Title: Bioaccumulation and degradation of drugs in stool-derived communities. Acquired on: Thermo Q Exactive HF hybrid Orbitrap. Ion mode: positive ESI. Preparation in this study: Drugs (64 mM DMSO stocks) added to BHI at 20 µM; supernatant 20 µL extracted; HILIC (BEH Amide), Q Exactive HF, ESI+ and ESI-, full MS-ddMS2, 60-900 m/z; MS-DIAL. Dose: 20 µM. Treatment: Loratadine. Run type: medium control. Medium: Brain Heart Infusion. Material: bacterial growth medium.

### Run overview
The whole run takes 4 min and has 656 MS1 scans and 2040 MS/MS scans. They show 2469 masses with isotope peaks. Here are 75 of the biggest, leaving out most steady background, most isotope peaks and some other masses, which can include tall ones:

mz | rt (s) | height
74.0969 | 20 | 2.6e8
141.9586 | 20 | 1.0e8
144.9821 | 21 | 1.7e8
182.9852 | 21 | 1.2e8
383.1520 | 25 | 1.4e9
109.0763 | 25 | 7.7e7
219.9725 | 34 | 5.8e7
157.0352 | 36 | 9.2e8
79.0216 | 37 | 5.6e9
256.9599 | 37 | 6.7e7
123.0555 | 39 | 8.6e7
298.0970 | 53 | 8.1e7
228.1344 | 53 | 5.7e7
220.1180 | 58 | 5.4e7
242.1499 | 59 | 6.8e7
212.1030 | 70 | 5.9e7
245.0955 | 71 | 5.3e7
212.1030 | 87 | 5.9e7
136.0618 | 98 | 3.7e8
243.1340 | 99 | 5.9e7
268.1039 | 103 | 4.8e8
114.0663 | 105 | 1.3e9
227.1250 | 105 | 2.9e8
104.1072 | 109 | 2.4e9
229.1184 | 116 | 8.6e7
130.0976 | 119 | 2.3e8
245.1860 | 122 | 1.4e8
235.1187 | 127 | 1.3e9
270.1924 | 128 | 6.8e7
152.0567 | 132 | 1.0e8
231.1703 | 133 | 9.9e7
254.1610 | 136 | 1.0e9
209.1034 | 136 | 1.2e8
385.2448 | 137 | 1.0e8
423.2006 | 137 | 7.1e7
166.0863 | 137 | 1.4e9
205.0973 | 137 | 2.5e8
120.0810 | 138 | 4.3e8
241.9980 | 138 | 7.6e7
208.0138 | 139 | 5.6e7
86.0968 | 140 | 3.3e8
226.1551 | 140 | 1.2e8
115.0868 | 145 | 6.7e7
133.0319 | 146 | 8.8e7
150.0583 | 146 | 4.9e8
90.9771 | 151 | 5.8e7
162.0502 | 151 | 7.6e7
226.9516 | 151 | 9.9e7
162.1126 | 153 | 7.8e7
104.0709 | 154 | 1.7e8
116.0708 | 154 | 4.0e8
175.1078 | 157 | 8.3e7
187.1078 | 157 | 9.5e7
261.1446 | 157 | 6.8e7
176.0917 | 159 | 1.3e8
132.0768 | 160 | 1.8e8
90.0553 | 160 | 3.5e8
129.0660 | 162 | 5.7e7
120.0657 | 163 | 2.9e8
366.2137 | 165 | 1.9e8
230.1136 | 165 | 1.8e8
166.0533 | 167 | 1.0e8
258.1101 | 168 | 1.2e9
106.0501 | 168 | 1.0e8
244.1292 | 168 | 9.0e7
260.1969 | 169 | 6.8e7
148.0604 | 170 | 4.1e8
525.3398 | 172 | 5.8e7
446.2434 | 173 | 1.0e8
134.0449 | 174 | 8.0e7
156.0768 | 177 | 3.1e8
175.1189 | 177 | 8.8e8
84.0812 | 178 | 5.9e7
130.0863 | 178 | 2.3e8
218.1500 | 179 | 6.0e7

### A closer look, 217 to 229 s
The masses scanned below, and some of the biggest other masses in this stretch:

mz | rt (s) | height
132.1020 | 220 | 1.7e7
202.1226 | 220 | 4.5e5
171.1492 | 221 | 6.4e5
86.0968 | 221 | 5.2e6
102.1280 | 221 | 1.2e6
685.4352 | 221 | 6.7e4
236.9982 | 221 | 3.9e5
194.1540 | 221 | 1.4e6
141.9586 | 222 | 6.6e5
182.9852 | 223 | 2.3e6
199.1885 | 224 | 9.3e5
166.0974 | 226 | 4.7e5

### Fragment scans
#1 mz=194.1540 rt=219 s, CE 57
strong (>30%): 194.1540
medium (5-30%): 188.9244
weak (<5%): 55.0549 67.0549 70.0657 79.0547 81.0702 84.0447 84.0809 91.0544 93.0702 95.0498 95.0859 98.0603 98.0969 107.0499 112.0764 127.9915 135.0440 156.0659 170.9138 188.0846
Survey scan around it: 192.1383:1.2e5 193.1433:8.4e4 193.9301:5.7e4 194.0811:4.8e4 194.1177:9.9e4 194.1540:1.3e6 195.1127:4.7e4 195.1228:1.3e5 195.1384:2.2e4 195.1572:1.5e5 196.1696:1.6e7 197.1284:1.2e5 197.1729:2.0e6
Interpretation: The ion is C12H20NO+.
Assigned peaks:
- m/z 55.0549 C4H7+
- m/z 67.0549 C5H7+
- m/z 70.0657 C4H8N+
- m/z 79.0547 C6H7+
- m/z 81.0702 C6H9+
- m/z 84.0447 C4H6NO+
- m/z 84.0809 C5H10N+
- m/z 91.0544 C7H7+
- m/z 93.0702 C7H9+
- m/z 95.0498 C6H7O+ loss of C6H13N
- m/z 95.0859 C7H11+ loss of C5H9NO
- m/z 98.0603 C5H8NO+ loss of C7H12
- m/z 98.0969 C6H12N+ loss of C6H8O
- m/z 107.0499 C7H7O+ loss of C5H13N
- m/z 112.0764 C6H10NO+ loss of C6H10
- m/z 194.1540 C12H20NO+ precursor

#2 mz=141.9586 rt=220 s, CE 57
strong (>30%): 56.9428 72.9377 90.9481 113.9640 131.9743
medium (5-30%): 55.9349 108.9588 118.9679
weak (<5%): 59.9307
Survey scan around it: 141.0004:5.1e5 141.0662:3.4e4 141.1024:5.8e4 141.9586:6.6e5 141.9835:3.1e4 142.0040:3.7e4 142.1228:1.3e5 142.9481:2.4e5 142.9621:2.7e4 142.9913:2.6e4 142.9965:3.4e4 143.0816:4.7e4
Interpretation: Reads as inorganic or metal-containing ion.

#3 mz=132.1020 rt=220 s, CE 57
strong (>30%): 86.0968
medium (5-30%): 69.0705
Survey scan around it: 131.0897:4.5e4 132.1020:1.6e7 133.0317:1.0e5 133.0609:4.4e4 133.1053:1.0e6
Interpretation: Tentatively Isoleucine, CCC(C)C(N)C(=O)O or a related isomer (C6H13NO2, [M+H]+). Class: Carboxylic acids and derivatives.
Assigned peaks:
- m/z 69.0705 C5H9+ loss of CH5NO2
- m/z 86.0968 C5H12N+ loss of CH2O2

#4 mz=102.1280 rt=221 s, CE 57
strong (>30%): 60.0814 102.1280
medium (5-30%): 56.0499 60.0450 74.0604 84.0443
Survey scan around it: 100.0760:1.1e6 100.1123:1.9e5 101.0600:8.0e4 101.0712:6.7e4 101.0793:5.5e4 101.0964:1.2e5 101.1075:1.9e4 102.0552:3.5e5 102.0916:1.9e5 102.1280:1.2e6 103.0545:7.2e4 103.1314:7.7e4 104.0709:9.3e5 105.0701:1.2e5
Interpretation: The ion is C6H16N+.

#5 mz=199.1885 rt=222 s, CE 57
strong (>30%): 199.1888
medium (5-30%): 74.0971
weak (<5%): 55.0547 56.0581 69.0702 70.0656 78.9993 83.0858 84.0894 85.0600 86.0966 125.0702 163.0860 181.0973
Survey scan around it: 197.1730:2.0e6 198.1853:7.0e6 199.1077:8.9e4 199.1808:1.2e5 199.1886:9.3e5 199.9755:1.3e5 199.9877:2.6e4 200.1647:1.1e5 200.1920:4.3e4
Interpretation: [M+H]+ of C12H23NO; best candidate, uncertain: Azacyclotridecan-2-one, O=C1CCCCCCCCCCCN1. The selected precursor is its M+1 isotope peak.

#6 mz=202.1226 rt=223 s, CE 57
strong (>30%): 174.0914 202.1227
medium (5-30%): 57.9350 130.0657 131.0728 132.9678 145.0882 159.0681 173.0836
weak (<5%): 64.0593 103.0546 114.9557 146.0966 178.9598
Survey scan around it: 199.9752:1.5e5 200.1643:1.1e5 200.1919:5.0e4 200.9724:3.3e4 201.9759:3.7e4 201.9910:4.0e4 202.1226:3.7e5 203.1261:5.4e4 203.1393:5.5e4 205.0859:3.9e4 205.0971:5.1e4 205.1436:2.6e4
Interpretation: [M+H]+ of C13H15NO; best candidate, uncertain: 6-ethoxy-2,4-dimethylquinoline, CCOc1ccc2nc(C)cc(C)c2c1.
Assigned peaks:
- m/z 103.0546 C8H7+ loss of C5H9NO
- m/z 130.0657 C9H8N+ loss of C4H8O
- m/z 131.0728 C9H9N+•
- m/z 145.0882 C10H11N+•
- m/z 146.0966 C10H12N+ loss of C3H4O
- m/z 159.0681 C10H9NO+•
- m/z 173.0836 C11H11NO+•
- m/z 174.0914 C11H12NO+ loss of C2H4
- m/z 202.1227 C13H16NO+ precursor
Ranked candidates for C13H15NO [M+H]+:
- 6-ethoxy-2,4-dimethylquinoline, CCOc1ccc2nc(C)cc(C)c2c1 (0.65)
- other (0.35)

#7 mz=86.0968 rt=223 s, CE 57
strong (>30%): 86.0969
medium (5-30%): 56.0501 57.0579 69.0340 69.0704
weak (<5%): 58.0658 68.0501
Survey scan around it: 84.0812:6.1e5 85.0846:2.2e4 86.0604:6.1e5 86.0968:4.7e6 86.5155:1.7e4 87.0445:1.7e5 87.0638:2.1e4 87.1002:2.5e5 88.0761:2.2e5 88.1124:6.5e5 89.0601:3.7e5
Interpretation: Ion C5H12N+, likely [M+H]+ of C5H11N; structure open.
Assigned peaks:
- m/z 56.0501 C3H6N+ loss of C2H6
- m/z 58.0658 C3H8N+ loss of C2H4
- m/z 69.0704 C5H9+ loss of NH3
- m/z 86.0969 C5H12N+ precursor
Ranked candidates for C5H11N [M+H]+:
- pentan-2-imine, CCCC(C)=N (0.15)
- Piperidine, C1CCNCC1 (0.10)
- other (0.75)

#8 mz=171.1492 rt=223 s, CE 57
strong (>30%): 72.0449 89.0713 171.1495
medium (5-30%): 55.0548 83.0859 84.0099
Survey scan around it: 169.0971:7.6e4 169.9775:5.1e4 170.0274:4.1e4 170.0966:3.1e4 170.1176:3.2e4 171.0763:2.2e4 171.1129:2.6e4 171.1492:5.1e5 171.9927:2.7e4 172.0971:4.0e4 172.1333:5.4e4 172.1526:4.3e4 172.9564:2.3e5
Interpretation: Ion C9H19N2O+, likely [M+H]+ of C9H18N2O; structure open.
Assigned peaks:
- m/z 55.0548 C4H7+
- m/z 72.0449 C3H6NO+ loss of C6H13N
- m/z 83.0859 C6H11+ loss of C3H8N2O
- m/z 89.0713 C3H9N2O+ loss of C6H10
- m/z 171.1495 C9H19N2O+ precursor
Ranked candidates for C9H18N2O [M+H]+:
- 3-Cyclohexyl-1,1-dimethylurea, CN(C)C(=O)NC1CCCCC1 (0.28)
- other (0.72)

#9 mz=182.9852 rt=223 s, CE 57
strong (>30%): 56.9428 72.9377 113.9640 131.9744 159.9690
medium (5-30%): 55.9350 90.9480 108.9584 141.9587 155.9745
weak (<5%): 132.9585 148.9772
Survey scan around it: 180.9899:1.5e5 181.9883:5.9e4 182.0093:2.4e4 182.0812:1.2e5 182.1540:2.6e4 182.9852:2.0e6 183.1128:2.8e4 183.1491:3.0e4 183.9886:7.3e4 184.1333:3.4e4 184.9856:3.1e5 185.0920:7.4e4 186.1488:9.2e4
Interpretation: Reads as inorganic or metal-containing ion.

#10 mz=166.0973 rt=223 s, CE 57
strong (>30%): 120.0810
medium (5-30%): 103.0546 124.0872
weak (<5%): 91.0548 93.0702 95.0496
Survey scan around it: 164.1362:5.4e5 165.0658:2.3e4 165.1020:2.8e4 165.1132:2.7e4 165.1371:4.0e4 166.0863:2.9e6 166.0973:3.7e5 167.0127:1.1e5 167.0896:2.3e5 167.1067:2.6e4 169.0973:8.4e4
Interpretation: Ion C8H12N3O+, likely [M+H]+ of C8H11N3O; structure open. The spectrum may be mixed.

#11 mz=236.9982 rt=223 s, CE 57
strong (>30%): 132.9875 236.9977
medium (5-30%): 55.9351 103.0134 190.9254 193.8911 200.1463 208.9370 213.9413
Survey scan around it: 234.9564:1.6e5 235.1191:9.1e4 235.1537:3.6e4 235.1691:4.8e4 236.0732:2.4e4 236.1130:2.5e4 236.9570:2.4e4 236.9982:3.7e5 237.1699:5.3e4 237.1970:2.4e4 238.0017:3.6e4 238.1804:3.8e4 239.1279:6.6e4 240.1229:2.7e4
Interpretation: Reads as inorganic or metal-containing ion.

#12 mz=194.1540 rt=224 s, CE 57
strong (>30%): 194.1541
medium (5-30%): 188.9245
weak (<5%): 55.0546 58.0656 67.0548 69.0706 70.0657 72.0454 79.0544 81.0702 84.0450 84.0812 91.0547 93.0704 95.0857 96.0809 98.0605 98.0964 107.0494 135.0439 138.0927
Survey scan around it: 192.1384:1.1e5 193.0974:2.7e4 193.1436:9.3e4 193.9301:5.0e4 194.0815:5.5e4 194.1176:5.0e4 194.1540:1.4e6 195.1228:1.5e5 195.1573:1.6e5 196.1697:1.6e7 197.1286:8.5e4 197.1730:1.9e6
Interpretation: The ion is C12H20NO+.
Assigned peaks:
- m/z 55.0546 C4H7+
- m/z 58.0656 C3H8N+
- m/z 67.0548 C5H7+
- m/z 69.0706 C5H9+
- m/z 70.0657 C4H8N+
- m/z 72.0454 C3H6NO+
- m/z 79.0544 C6H7+
- m/z 81.0702 C6H9+
- m/z 84.0450 C4H6NO+
- m/z 84.0812 C5H10N+
- m/z 91.0547 C7H7+
- m/z 93.0704 C7H9+
- m/z 95.0857 C7H11+ loss of C5H9NO
- m/z 96.0809 C6H10N+ loss of C6H10O
- m/z 98.0605 C5H8NO+ loss of C7H12
- m/z 98.0964 C6H12N+ loss of C6H8O
- m/z 107.0494 C7H7O+ loss of C5H13N
- m/z 138.0927 C8H12NO+ loss of C4H8
- m/z 194.1541 C12H20NO+ precursor

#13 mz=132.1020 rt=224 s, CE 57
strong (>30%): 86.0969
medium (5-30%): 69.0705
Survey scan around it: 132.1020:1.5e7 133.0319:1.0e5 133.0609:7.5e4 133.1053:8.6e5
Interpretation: Tentatively Isoleucine, CCC(C)C(N)C(=O)O or a related isomer (C6H13NO2, [M+H]+). Class: Carboxylic acids and derivatives.
Assigned peaks:
- m/z 69.0705 C5H9+ loss of CH5NO2
- m/z 86.0969 C5H12N+ loss of CH2O2

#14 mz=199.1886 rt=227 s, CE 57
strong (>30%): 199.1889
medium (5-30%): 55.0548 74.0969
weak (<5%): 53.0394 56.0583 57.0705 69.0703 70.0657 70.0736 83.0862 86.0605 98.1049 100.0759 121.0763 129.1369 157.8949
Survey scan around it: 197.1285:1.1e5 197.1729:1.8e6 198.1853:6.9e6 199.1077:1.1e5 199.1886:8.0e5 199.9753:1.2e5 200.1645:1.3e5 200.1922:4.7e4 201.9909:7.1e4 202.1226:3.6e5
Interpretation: [M+H]+ of C12H23NO, probably Azacyclotridecan-2-one, O=C1CCCCCCCCCCCN1. The selected precursor is its M+1 isotope peak.

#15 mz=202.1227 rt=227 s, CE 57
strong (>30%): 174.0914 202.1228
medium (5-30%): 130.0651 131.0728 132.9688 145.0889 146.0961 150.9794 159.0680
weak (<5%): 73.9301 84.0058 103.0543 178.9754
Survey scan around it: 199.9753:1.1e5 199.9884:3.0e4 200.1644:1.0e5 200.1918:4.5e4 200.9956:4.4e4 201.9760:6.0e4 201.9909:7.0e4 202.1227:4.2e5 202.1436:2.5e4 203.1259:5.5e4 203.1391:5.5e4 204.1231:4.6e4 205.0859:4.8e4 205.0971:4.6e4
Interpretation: [M+H]+ of C13H15NO; best candidate, uncertain: 6-ethoxy-2,4-dimethylquinoline, CCOc1ccc2nc(C)cc(C)c2c1.
Assigned peaks:
- m/z 103.0543 C8H7+ loss of C5H9NO
- m/z 130.0651 C9H8N+ loss of C4H8O
- m/z 131.0728 C9H9N+•
- m/z 145.0889 C10H11N+•
- m/z 146.0961 C10H12N+ loss of C3H4O
- m/z 159.0680 C10H9NO+•
- m/z 174.0914 C11H12NO+ loss of C2H4
- m/z 202.1228 C13H16NO+ precursor
Ranked candidates for C13H15NO [M+H]+:
- 6-ethoxy-2,4-dimethylquinoline, CCOc1ccc2nc(C)cc(C)c2c1 (0.65)
- other (0.35)

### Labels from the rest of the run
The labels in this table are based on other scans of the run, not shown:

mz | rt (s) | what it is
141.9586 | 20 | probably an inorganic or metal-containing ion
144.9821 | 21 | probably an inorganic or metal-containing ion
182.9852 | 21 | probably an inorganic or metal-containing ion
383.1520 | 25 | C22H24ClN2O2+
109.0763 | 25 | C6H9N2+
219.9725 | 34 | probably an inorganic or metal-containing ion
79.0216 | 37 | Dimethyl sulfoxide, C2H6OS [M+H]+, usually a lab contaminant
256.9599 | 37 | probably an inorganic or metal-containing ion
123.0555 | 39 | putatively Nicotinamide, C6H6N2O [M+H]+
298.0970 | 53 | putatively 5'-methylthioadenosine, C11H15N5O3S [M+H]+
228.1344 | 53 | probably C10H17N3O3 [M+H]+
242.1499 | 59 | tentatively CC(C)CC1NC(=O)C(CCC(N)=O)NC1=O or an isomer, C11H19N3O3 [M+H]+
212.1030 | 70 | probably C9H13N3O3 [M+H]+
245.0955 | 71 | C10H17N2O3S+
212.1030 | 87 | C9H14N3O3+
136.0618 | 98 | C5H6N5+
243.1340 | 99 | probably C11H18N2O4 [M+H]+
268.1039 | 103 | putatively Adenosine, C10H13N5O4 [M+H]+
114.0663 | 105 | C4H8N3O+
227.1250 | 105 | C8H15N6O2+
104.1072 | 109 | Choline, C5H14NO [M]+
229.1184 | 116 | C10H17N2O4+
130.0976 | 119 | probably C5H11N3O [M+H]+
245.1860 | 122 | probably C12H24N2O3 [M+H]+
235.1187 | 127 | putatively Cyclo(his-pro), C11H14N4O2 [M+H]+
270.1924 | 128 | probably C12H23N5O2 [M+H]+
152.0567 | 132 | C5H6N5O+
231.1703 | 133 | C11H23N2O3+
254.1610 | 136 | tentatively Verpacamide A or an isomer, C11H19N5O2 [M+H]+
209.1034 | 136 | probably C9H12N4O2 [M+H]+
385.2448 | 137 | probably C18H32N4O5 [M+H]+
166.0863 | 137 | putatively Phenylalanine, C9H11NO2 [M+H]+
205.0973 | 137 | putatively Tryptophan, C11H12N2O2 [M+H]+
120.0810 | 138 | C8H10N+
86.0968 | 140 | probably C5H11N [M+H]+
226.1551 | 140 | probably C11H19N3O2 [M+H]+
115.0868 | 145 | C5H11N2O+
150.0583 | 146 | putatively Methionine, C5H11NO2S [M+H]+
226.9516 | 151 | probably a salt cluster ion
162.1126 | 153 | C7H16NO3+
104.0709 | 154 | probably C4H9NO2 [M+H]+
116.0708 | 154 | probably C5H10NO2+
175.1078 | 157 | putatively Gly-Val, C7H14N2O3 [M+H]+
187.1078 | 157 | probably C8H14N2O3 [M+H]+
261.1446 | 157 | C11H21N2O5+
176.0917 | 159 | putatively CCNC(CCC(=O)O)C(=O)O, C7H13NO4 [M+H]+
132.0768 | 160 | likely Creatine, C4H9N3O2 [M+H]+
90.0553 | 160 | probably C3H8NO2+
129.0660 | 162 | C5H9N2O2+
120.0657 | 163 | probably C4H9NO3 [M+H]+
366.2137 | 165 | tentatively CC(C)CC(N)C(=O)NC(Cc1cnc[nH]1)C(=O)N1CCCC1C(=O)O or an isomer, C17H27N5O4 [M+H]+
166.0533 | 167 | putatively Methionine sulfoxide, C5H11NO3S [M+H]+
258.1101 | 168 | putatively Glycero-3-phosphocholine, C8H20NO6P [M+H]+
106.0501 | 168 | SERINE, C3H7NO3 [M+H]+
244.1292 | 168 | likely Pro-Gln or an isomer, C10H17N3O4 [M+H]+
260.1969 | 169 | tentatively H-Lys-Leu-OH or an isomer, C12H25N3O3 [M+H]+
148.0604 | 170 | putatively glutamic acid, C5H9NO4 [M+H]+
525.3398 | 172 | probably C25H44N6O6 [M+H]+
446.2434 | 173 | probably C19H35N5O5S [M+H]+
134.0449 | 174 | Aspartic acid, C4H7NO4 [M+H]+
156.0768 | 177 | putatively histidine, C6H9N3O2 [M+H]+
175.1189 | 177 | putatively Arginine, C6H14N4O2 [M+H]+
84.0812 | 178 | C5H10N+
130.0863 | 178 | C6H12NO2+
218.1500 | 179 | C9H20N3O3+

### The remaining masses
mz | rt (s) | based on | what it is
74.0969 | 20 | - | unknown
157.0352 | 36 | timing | probably [2M+H]+ of the molecule that gives 79.0216 (Dimethyl sulfoxide), usually a lab contaminant
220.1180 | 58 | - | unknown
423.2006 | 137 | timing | probably [M+K]+ of the molecule that gives 385.2448 (C18H32N4O5)
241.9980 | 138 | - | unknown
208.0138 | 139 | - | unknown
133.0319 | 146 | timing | probably [M+H-NH3]+ of the molecule that gives 150.0583 (putatively Methionine)
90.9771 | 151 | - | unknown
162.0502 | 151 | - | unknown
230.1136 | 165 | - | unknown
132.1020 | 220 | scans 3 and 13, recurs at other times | tentatively Isoleucine or an isomer, C6H13NO2 [M+H]+ (perhaps background, or a peak's tail)
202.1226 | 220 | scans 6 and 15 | tentatively 6-ethoxy-2,4-dimethylquinoline, C13H15NO [M+H]+
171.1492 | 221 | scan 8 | probably C9H18N2O [M+H]+
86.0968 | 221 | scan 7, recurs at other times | probably C5H11N [M+H]+ (perhaps background, or a peak's tail)
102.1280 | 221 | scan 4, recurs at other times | probably C6H16N+ (perhaps background, or a peak's tail)
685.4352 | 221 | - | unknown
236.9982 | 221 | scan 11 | probably an inorganic or metal-containing ion
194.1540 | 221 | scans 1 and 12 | C12H20NO+
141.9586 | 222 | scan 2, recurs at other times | probably an inorganic or metal-containing ion (perhaps background, or a peak's tail)
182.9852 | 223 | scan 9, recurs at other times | probably an inorganic or metal-containing ion (perhaps background, or a peak's tail)
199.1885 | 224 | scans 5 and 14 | perhaps an isotope peak of C12H24NO+
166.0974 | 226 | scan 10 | probably C8H11N3O [M+H]+ (the spectrum may be mixed)

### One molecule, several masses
- At 37 s, 2 masses probably come from one molecule, Dimethyl sulfoxide (C2H6OS), usually a lab contaminant: 79.0216 [M+H]+ and 157.0352 [2M+H]+.
- At 137 s, 2 masses probably come from one molecule, C18H32N4O5: 385.2448 [M+H]+ and 423.2006 [M+K]+.
- At 146 s, 2 masses probably come from one molecule, putatively Methionine (C5H11NO2S): 150.0583 [M+H]+ and 133.0319 [M+H-NH3]+.